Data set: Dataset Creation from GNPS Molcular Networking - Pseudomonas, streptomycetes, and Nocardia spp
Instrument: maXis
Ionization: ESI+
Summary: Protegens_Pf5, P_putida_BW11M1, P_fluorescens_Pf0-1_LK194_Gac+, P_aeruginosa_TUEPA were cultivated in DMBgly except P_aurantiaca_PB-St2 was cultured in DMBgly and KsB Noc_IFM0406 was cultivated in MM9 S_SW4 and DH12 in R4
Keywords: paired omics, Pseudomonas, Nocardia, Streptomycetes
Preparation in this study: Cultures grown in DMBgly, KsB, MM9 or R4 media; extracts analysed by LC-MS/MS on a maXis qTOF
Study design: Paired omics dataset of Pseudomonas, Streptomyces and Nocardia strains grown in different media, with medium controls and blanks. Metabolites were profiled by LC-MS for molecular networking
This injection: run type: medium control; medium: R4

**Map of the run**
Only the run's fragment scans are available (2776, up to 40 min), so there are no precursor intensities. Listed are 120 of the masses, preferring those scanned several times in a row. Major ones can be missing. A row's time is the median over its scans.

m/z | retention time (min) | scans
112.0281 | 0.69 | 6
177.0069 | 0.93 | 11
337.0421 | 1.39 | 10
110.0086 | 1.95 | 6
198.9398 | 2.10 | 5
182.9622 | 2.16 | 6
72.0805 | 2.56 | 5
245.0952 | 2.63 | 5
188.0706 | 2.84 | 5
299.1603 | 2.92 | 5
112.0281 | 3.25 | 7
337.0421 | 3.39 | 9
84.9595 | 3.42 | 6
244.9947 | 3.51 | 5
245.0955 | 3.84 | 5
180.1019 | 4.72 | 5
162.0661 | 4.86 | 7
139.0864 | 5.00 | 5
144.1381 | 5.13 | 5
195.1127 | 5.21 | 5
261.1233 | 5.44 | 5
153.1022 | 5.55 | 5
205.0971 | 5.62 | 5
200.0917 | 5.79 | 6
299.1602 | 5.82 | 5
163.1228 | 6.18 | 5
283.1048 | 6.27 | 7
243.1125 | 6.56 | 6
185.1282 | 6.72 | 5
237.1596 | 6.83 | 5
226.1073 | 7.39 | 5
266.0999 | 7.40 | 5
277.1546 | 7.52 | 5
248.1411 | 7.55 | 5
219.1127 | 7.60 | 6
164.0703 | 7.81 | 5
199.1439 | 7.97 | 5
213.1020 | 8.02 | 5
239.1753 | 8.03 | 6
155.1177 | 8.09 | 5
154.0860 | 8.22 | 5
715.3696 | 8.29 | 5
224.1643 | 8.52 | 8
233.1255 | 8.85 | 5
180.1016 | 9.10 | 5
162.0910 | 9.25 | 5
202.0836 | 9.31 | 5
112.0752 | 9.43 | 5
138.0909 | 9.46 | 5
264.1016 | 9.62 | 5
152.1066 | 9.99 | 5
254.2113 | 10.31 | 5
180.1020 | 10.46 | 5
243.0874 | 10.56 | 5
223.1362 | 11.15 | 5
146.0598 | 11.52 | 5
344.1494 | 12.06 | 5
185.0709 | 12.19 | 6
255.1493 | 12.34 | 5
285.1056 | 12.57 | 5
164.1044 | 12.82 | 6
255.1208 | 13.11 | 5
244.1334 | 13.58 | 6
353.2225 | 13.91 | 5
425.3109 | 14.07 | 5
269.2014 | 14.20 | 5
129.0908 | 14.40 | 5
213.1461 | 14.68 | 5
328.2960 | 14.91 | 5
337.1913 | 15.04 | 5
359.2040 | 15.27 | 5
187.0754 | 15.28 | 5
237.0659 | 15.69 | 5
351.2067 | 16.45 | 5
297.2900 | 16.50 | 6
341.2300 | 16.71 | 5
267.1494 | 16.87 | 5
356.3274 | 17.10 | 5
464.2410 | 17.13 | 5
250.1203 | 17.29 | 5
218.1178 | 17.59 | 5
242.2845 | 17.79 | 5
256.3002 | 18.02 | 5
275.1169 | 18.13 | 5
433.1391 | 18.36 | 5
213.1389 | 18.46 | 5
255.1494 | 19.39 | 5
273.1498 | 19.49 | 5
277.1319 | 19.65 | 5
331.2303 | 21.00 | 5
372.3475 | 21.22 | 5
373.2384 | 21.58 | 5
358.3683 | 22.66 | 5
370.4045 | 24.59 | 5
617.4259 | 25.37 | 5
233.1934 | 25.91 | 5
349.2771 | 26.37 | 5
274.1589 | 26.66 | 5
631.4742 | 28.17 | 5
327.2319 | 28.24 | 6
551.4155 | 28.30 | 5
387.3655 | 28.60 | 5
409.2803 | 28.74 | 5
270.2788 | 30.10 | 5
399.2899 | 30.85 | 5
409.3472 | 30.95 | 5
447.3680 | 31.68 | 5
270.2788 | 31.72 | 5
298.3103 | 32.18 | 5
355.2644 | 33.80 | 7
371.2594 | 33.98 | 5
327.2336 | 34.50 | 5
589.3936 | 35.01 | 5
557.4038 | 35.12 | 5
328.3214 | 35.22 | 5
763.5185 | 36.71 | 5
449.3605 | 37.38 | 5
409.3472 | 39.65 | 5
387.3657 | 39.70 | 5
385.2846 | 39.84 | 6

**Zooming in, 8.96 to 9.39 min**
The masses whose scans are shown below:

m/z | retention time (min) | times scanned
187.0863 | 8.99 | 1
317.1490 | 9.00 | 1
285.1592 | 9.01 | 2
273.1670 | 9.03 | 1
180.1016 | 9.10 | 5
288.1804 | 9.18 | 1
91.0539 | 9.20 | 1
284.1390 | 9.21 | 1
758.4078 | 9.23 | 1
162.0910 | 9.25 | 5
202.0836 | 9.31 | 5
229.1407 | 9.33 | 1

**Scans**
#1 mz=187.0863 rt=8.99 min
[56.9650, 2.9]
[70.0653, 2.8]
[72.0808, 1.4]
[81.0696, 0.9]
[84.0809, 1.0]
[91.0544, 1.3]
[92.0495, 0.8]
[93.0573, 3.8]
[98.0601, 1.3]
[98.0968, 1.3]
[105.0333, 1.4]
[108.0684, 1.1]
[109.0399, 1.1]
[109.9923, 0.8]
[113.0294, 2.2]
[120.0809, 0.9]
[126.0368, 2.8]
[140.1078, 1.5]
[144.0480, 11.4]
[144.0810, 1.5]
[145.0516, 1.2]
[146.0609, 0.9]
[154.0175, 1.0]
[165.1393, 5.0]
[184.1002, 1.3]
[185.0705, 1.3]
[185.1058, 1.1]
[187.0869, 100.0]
Ion formula probably C11H11N2O+. A better scan would help confirm this.

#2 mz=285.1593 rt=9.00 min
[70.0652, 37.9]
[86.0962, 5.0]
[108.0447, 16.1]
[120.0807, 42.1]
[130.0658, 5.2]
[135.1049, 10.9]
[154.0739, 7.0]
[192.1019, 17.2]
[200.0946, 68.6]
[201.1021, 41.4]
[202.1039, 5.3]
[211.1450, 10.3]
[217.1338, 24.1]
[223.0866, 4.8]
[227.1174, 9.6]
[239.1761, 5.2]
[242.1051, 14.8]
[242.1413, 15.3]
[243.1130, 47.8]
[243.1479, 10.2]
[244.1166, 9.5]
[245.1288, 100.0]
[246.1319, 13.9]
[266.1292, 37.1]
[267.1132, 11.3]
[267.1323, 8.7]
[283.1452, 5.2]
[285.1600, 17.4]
Likely formula C17H20N2O2 ([M+H]+, ion C17H21N2O2+). Confidence 0.94.
Annotated peaks: 285.1600 = C17H21N2O2+ precursor; 245.1288 = C14H17N2O2+ (C3H4 lost); 243.1130 = C14H15N2O2+ (C3H6 lost); 242.1413 = C15H18N2O+•; 242.1051 = C14H14N2O2+•; 227.1174 = C14H15N2O+ (C3H6O lost); 223.0866 = C14H11N2O+; 217.1338 = C13H17N2O+ (C4H4O lost); 201.1021 = C12H13N2O+ (C5H8O lost); 200.0946 = C12H12N2O+•; 192.1019 = C11H14NO2+ (C6H7N lost); 135.1049 = C9H13N+•; 130.0658 = C9H8N+; 120.0807 = C8H10N+; 108.0447 = C6H6NO+; 86.0962 = C5H12N+; 70.0652 = C4H8N+

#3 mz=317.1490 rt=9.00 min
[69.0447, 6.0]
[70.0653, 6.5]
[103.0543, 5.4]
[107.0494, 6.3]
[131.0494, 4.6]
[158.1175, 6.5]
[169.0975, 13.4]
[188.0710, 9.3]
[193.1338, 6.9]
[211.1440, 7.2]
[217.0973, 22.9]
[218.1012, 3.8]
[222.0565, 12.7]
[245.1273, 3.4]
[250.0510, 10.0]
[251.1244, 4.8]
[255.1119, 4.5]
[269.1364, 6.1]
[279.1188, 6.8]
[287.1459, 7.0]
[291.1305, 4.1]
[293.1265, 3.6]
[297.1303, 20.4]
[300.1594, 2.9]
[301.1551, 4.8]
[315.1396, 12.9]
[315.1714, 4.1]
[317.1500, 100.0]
Low-mass fragments fit 103.0543 C8H7+, 70.0653 C4H8N+, 69.0447 C3H5N2+. Often a marker: 70.0653 (proline immonium); isomers are possible.

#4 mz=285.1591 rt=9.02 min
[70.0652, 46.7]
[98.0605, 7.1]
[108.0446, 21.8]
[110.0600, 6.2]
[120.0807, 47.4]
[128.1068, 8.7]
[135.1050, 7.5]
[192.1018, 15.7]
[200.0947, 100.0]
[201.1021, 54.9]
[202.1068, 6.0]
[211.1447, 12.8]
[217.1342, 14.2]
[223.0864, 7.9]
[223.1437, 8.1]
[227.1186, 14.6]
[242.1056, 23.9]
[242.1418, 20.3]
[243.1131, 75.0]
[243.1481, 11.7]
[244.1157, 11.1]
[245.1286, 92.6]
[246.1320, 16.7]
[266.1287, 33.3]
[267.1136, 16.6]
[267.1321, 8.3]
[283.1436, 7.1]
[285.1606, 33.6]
Likely formula C17H20N2O2 ([M+H]+, ion C17H21N2O2+). Confidence 0.94.
Annotated peaks: 285.1606 = C17H21N2O2+ precursor; 245.1286 = C14H17N2O2+ (C3H4 lost); 243.1481 = C15H19N2O+ (C2H2O lost); 243.1131 = C14H15N2O2+ (C3H6 lost); 242.1418 = C15H18N2O+•; 242.1056 = C14H14N2O2+•; 227.1186 = C14H15N2O+ (C3H6O lost); 223.0864 = C14H11N2O+; 217.1342 = C13H17N2O+ (C4H4O lost); 201.1021 = C12H13N2O+ (C5H8O lost); 200.0947 = C12H12N2O+•; 192.1018 = C11H14NO2+ (C6H7N lost); 128.1068 = C7H14NO+; 120.0807 = C8H10N+; 110.0600 = C6H8NO+; 108.0446 = C6H6NO+; 98.0605 = C5H8NO+; 70.0652 = C4H8N+

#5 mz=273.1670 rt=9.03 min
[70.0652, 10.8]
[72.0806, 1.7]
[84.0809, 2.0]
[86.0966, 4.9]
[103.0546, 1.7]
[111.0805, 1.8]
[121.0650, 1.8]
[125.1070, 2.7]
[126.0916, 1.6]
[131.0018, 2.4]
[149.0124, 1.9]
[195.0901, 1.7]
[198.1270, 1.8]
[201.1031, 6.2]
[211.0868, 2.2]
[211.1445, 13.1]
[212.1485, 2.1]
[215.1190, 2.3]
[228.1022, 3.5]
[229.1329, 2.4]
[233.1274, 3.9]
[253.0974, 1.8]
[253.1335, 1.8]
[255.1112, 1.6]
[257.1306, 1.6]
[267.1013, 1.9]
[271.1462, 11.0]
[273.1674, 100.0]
Low-mass fragments fit 125.1070 C7H13N2+, 103.0546 C8H7+, 86.0966 C5H12N+, 84.0809 C5H10N+, 72.0806 C4H10N+, 70.0652 C4H8N+. Often a marker: 86.0966 (leucine or isoleucine immonium), 84.0809 (lysine or pipecolate immonium), 70.0652 (proline immonium); isomers are possible.

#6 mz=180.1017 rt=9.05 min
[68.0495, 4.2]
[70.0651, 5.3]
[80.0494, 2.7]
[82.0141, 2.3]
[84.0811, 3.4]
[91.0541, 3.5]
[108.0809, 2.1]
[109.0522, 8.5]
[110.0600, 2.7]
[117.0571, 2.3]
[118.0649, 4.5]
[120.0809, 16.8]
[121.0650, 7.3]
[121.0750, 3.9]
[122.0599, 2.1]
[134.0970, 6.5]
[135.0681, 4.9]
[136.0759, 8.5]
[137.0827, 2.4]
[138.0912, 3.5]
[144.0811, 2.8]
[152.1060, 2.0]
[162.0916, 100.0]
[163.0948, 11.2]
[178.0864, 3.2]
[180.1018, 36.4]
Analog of 5-acetyl-2,6-dimethyl-2,3-dihydro-1H-pyridin-4-one (CC(=O)C1=C(C)NC(C)CC1=O); mass difference +12.0000, +C. Likely C10H13NO2, observed as [M+H]+. The scaffold is a hypothesis.
Annotated peaks: 180.1018 = C10H14NO2+ precursor; 162.0916 = C10H12NO+ (H2O lost); 144.0811 = C10H10N+ (2 H2O lost); 138.0912 = C8H12NO+ (C2H2O lost); 134.0970 = C9H12N+ (CH2O2 lost); 122.0599 = C7H8NO+ (C3H6O lost); 121.0650 = C8H9O+ (C2H5NO lost); 120.0809 = C8H10N+ (C2H4O2 lost); 118.0649 = C8H8N+ (C2H6O2 lost); 108.0809 = C7H10N+ (C3H4O2 lost); 91.0541 = C7H7+ (C3H7NO2 lost); 80.0494 = C5H6N+

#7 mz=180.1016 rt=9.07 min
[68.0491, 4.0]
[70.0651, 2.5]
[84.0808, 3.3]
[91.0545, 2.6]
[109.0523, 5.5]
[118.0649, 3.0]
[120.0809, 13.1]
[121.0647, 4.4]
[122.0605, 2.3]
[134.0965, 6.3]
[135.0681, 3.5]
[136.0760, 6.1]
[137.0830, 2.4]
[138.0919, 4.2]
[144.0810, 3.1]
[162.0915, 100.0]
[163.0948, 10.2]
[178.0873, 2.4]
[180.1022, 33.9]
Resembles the [M+H]+ spectrum of 5-acetyl-2,6-dimethyl-2,3-dihydro-1H-pyridin-4-one (CC(=O)C1=C(C)NC(C)CC1=O, m/z 168.1019); the precursor differs by +C. That gives C10H13NO2 ([M+H]+). The scaffold is a hypothesis.
Annotated peaks: 180.1022 = C10H14NO2+ precursor; 162.0915 = C10H12NO+ (H2O lost); 144.0810 = C10H10N+ (2 H2O lost); 138.0919 = C8H12NO+ (C2H2O lost); 134.0965 = C9H12N+ (CH2O2 lost); 122.0605 = C7H8NO+ (C3H6O lost); 121.0647 = C8H9O+ (C2H5NO lost); 120.0809 = C8H10N+ (C2H4O2 lost); 118.0649 = C8H8N+ (C2H6O2 lost); 91.0545 = C7H7+ (C3H7NO2 lost)

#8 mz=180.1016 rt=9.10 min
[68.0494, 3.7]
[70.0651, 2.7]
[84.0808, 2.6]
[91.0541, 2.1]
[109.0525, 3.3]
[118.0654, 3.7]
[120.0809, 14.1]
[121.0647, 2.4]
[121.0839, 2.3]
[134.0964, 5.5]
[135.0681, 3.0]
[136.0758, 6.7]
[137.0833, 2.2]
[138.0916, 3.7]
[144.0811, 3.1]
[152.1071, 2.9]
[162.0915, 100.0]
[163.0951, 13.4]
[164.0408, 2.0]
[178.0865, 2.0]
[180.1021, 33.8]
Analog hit: 5-acetyl-2,6-dimethyl-2,3-dihydro-1H-pyridin-4-one | CC(=O)C1=C(C)NC(C)CC1=O | [M+H]+ | delta +12.0000 | +C. Formula C10H13NO2, [M+H]+. The link is tentative.
Annotated peaks: 180.1021 = C10H14NO2+ precursor; 162.0915 = C10H12NO+ (H2O lost); 144.0811 = C10H10N+ (2 H2O lost); 138.0916 = C8H12NO+ (C2H2O lost); 134.0964 = C9H12N+ (CH2O2 lost); 121.0647 = C8H9O+ (C2H5NO lost); 120.0809 = C8H10N+ (C2H4O2 lost); 118.0654 = C8H8N+ (C2H6O2 lost); 91.0541 = C7H7+ (C3H7NO2 lost)

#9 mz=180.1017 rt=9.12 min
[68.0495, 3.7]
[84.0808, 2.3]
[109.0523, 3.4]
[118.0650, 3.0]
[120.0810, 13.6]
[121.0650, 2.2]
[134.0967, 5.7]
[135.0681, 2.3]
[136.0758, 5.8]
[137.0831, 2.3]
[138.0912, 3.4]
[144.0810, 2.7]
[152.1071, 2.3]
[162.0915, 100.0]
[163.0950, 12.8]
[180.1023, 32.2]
Likely formula C10H13NO2 ([M+H]+, ion C10H14NO2+). Confidence 0.96.
Annotated peaks: 180.1023 = C10H14NO2+ precursor; 162.0915 = C10H12NO+ (H2O lost); 136.0758 = C8H10NO+ (C2H4O lost); 134.0967 = C9H12N+ (CH2O2 lost); 120.0810 = C8H10N+ (C2H4O2 lost)

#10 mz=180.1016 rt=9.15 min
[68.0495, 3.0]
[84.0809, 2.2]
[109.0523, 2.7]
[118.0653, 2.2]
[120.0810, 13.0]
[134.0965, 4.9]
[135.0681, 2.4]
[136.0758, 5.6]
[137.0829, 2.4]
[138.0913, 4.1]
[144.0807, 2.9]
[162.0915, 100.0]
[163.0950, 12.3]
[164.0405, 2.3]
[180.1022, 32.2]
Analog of 5-acetyl-2,6-dimethyl-2,3-dihydro-1H-pyridin-4-one (CC(=O)C1=C(C)NC(C)CC1=O); mass difference +12.0000, +C. Formula C10H13NO2, [M+H]+. The link is tentative.
Annotated peaks: 180.1022 = C10H14NO2+ precursor; 162.0915 = C10H12NO+ (H2O lost); 144.0807 = C10H10N+ (2 H2O lost); 138.0913 = C8H12NO+ (C2H2O lost); 134.0965 = C9H12N+ (CH2O2 lost); 120.0810 = C8H10N+ (C2H4O2 lost); 118.0653 = C8H8N+ (C2H6O2 lost)

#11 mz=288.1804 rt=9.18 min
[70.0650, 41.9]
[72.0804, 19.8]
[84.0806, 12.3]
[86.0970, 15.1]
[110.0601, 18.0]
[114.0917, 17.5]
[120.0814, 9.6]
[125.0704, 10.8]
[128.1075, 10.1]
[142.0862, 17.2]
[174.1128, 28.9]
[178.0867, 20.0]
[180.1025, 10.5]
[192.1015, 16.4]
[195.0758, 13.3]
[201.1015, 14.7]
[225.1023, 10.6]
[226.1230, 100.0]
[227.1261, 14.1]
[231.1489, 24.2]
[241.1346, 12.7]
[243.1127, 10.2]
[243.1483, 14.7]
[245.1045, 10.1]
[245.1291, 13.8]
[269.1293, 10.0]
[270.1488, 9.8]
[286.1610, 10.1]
Low-mass fragments fit 128.1075 C7H14NO+, 120.0814 C8H10N+, 86.0970 C5H12N+, 84.0806 C5H10N+, 72.0804 C4H10N+, 70.0650 C4H8N+. Often a marker: 86.0970 (leucine or isoleucine immonium), 70.0650 (proline immonium); isomers are possible.

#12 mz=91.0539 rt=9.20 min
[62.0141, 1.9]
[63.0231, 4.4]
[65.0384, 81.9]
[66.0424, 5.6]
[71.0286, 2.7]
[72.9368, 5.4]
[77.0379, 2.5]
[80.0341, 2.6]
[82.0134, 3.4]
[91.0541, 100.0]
Ion formula probably C7H7+. May be an in-source fragment. Confidence 0.81.
Annotated peaks: 91.0541 = C7H7+ precursor; 65.0384 = C5H5+ (C2H2 lost); 63.0231 = C5H3+ (C2H4 lost)

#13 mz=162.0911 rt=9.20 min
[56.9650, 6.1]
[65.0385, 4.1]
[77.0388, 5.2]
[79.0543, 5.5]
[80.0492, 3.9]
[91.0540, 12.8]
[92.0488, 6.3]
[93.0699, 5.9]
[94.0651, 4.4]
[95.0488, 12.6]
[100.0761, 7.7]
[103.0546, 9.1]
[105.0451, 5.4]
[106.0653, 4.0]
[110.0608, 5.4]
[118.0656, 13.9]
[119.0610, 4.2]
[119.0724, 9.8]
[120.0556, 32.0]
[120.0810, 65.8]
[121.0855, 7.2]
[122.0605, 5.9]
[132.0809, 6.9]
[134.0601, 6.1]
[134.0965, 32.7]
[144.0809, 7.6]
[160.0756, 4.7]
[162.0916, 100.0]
The ion is C10H12NO+. Confidence 1.00.
Annotated peaks: 162.0916 = C10H12NO+ precursor; 144.0809 = C10H10N+ (H2O lost); 134.0965 = C9H12N+ (CO lost); 134.0601 = C8H8NO+ (C2H4 lost); 132.0809 = C9H10N+ (CH2O lost); 120.0810 = C8H10N+ (C2H2O lost); 119.0724 = C8H9N+•; 118.0656 = C8H8N+ (C2H4O lost); 110.0608 = C6H8NO+ (C4H4 lost); 106.0653 = C7H8N+ (C3H4O lost); 103.0546 = C8H7+ (C2H5NO lost); 95.0488 = C6H7O+ (C4H5N lost); 94.0651 = C6H8N+ (C4H4O lost); 93.0699 = C7H9+ (C3H3NO lost); 92.0488 = C6H6N+ (C4H6O lost); 91.0540 = C7H7+ (C3H5NO lost); 80.0492 = C5H6N+ (C5H6O lost); 79.0543 = C6H7+ (C4H5NO lost); 77.0388 = C6H5+ (C4H7NO lost); 65.0385 = C5H5+ (C5H7NO lost)

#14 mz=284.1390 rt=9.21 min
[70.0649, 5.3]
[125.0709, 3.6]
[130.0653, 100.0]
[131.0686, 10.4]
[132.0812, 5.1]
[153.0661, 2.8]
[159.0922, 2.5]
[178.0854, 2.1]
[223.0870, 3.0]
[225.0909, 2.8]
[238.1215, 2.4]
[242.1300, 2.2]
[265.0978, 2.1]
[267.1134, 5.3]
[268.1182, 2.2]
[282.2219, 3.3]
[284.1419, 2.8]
Tentative: cyclo(L-Trp-L-Pro) (C16H17N3O2, [M+H]+), O=C1NC(Cc2c[nH]c3ccccc23)C(=O)N2CCCC12, or a close isomer.
Annotated peaks: 284.1419 = C16H18N3O2+ precursor; 159.0922 = C10H11N2+; 153.0661 = C7H9N2O2+; 132.0812 = C9H10N+; 130.0653 = C9H8N+; 125.0709 = C6H9N2O+

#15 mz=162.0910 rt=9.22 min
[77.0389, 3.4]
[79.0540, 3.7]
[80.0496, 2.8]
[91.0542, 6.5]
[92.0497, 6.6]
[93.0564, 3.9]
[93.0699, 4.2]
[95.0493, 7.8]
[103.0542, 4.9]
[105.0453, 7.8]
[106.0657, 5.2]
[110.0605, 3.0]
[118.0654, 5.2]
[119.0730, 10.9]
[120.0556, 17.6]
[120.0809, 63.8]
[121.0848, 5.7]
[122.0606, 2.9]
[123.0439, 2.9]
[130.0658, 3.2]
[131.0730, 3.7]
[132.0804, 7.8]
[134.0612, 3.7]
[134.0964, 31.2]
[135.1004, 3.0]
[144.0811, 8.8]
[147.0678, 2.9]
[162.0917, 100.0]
The ion is C10H12NO+. Confidence 1.00.
Annotated peaks: 162.0917 = C10H12NO+ precursor; 144.0811 = C10H10N+ (H2O lost); 134.0964 = C9H12N+ (CO lost); 134.0612 = C8H8NO+ (C2H4 lost); 132.0804 = C9H10N+ (CH2O lost); 130.0658 = C9H8N+ (CH4O lost); 122.0606 = C7H8NO+ (C3H4 lost); 120.0809 = C8H10N+ (C2H2O lost); 119.0730 = C8H9N+•; 118.0654 = C8H8N+ (C2H4O lost); 110.0605 = C6H8NO+ (C4H4 lost); 106.0657 = C7H8N+ (C3H4O lost); 103.0542 = C8H7+ (C2H5NO lost); 95.0493 = C6H7O+ (C4H5N lost); 93.0699 = C7H9+ (C3H3NO lost); 92.0497 = C6H6N+ (C4H6O lost); 91.0542 = C7H7+ (C3H5NO lost); 80.0496 = C5H6N+ (C5H6O lost); 79.0540 = C6H7+ (C4H5NO lost); 77.0389 = C6H5+ (C4H7NO lost)

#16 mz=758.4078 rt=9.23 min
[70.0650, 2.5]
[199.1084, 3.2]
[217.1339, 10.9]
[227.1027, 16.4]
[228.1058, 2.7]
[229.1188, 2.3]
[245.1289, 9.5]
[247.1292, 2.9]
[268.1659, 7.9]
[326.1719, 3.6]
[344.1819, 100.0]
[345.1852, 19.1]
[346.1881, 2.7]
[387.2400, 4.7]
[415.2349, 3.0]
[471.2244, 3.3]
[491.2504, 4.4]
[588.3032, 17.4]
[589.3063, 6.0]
Likely formula C37H55N7O10 ([M+H]+, ion C37H56N7O10+). Confidence 0.88. Class: Carboxylic acids and derivatives.
Annotated peaks: 491.2504 = C24H35N4O7+; 268.1659 = C13H22N3O3+; 245.1289 = C14H17N2O2+; 227.1027 = C10H15N2O4+; 217.1339 = C13H17N2O+
Chance of each structure for C37H55N7O10 [M+H]+: CC(NC(=O)C(N)C(C)C)C(=O)N1CCCC1C(=O)NC(Cc1ccccc1)C(=O)N1CCCC1C(=O)NC(CCC(=O)O)C(=O)NC(C(=O)O)C(C)C (in silico), p=0.22; none of these, p=0.78

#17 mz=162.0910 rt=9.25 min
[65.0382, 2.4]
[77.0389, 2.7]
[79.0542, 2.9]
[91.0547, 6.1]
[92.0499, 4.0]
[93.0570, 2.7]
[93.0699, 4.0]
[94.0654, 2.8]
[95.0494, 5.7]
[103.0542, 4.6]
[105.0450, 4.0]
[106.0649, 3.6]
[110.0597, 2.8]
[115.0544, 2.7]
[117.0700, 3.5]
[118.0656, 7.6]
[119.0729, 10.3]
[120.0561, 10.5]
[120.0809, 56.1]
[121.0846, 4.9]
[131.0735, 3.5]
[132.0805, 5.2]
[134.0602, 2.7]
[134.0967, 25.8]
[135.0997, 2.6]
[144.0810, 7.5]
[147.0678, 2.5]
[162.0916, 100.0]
The ion is C10H12NO+. Confidence 1.00.
Annotated peaks: 162.0916 = C10H12NO+ precursor; 144.0810 = C10H10N+ (H2O lost); 134.0967 = C9H12N+ (CO lost); 134.0602 = C8H8NO+ (C2H4 lost); 132.0805 = C9H10N+ (CH2O lost); 120.0809 = C8H10N+ (C2H2O lost); 119.0729 = C8H9N+•; 118.0656 = C8H8N+ (C2H4O lost); 117.0700 = C9H9+ (CH3NO lost); 115.0544 = C9H7+ (CH5NO lost); 110.0597 = C6H8NO+ (C4H4 lost); 106.0649 = C7H8N+ (C3H4O lost); 103.0542 = C8H7+ (C2H5NO lost); 95.0494 = C6H7O+ (C4H5N lost); 94.0654 = C6H8N+ (C4H4O lost); 93.0699 = C7H9+ (C3H3NO lost); 92.0499 = C6H6N+ (C4H6O lost); 91.0547 = C7H7+ (C3H5NO lost); 79.0542 = C6H7+ (C4H5NO lost); 77.0389 = C6H5+ (C4H7NO lost); 65.0382 = C5H5+ (C5H7NO lost)

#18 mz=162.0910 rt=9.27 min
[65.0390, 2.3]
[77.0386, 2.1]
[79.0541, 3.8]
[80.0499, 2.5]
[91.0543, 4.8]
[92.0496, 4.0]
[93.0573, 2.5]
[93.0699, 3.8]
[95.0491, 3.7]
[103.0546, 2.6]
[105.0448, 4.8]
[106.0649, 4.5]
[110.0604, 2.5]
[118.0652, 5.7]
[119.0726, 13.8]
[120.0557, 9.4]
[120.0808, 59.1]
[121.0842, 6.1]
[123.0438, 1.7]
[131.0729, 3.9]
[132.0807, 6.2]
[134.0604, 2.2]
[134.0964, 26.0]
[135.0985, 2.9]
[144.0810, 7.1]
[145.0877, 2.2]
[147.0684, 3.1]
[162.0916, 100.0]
The ion is C10H12NO+. Confidence 1.00.
Annotated peaks: 162.0916 = C10H12NO+ precursor; 144.0810 = C10H10N+ (H2O lost); 134.0964 = C9H12N+ (CO lost); 132.0807 = C9H10N+ (CH2O lost); 120.0808 = C8H10N+ (C2H2O lost); 119.0726 = C8H9N+•; 118.0652 = C8H8N+ (C2H4O lost); 110.0604 = C6H8NO+ (C4H4 lost); 106.0649 = C7H8N+ (C3H4O lost); 103.0546 = C8H7+ (C2H5NO lost); 95.0491 = C6H7O+ (C4H5N lost); 93.0699 = C7H9+ (C3H3NO lost); 92.0496 = C6H6N+ (C4H6O lost); 91.0543 = C7H7+ (C3H5NO lost); 80.0499 = C5H6N+ (C5H6O lost); 79.0541 = C6H7+ (C4H5NO lost)

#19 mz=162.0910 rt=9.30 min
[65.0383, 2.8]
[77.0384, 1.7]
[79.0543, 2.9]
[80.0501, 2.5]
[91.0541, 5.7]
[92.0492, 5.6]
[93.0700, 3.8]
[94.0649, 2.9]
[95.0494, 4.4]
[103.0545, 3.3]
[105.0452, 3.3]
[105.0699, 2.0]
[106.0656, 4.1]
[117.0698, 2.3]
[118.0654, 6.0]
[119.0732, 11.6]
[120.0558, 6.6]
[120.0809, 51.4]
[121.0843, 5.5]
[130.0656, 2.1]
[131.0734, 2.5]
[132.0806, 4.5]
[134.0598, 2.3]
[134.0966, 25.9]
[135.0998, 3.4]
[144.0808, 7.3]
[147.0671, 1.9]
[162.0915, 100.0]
The ion is C10H12NO+. Confidence 1.00.
Annotated peaks: 162.0915 = C10H12NO+ precursor; 144.0808 = C10H10N+ (H2O lost); 134.0966 = C9H12N+ (CO lost); 134.0598 = C8H8NO+ (C2H4 lost); 132.0806 = C9H10N+ (CH2O lost); 130.0656 = C9H8N+ (CH4O lost); 120.0809 = C8H10N+ (C2H2O lost); 119.0732 = C8H9N+•; 118.0654 = C8H8N+ (C2H4O lost); 117.0698 = C9H9+ (CH3NO lost); 106.0656 = C7H8N+ (C3H4O lost); 103.0545 = C8H7+ (C2H5NO lost); 95.0494 = C6H7O+ (C4H5N lost); 94.0649 = C6H8N+ (C4H4O lost); 93.0700 = C7H9+ (C3H3NO lost); 92.0492 = C6H6N+ (C4H6O lost); 91.0541 = C7H7+ (C3H5NO lost); 80.0501 = C5H6N+ (C5H6O lost); 79.0543 = C6H7+ (C4H5NO lost); 65.0383 = C5H5+ (C5H7NO lost)

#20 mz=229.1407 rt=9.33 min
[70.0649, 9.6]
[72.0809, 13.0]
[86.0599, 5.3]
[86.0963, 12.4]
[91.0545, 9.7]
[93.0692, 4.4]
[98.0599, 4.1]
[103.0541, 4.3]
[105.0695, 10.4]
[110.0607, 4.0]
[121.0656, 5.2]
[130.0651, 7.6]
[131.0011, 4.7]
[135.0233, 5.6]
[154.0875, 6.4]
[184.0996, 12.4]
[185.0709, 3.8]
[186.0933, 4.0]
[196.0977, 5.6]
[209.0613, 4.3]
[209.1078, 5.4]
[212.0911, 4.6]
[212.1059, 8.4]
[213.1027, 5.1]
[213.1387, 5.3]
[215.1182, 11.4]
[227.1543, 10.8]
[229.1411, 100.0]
Low-mass fragments fit 86.0963 C5H12N+, 72.0809 C4H10N+, 70.0649 C4H8N+. Often a marker: 86.0963 (leucine or isoleucine immonium), 70.0649 (proline immonium); isomers are possible.

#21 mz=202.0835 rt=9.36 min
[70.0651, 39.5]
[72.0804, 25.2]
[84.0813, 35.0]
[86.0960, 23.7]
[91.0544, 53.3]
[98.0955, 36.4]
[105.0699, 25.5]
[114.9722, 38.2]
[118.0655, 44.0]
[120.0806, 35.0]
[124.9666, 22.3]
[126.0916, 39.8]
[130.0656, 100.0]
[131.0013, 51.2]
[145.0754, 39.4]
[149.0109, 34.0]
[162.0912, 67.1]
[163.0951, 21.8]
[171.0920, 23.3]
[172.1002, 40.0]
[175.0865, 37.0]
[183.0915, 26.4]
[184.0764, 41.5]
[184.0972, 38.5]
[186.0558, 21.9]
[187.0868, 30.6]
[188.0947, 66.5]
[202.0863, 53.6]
Low-mass fragments fit 130.0656 C9H8N+, 120.0806 C8H10N+, 118.0655 C8H8N+, 105.0699 C8H9+, 91.0544 C7H7+, 84.0813 C5H10N+, 72.0804 C4H10N+, 70.0651 C4H8N+. Often a marker: 130.0656 (indole methylene), 120.0806 (phenylalanine immonium), 91.0544 (benzyl or tropylium); isomers are possible.

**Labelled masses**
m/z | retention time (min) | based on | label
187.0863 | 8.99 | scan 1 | tentatively C11H11N2O+
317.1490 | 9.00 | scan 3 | unknown
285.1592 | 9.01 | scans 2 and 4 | probably C17H20N2O2 [M+H]+
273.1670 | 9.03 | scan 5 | unknown
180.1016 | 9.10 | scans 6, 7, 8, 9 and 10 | probably C10H13NO2 [M+H]+
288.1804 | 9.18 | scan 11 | unknown
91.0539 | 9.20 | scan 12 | tentatively C7H7+
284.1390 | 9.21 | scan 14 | tentatively cyclo(L-Trp-L-Pro) or an isomer, C16H17N3O2 [M+H]+
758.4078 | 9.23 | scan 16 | probably C37H55N7O10 [M+H]+
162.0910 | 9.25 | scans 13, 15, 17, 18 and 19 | C10H12NO+
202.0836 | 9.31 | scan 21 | unknown
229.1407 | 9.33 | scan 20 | unknown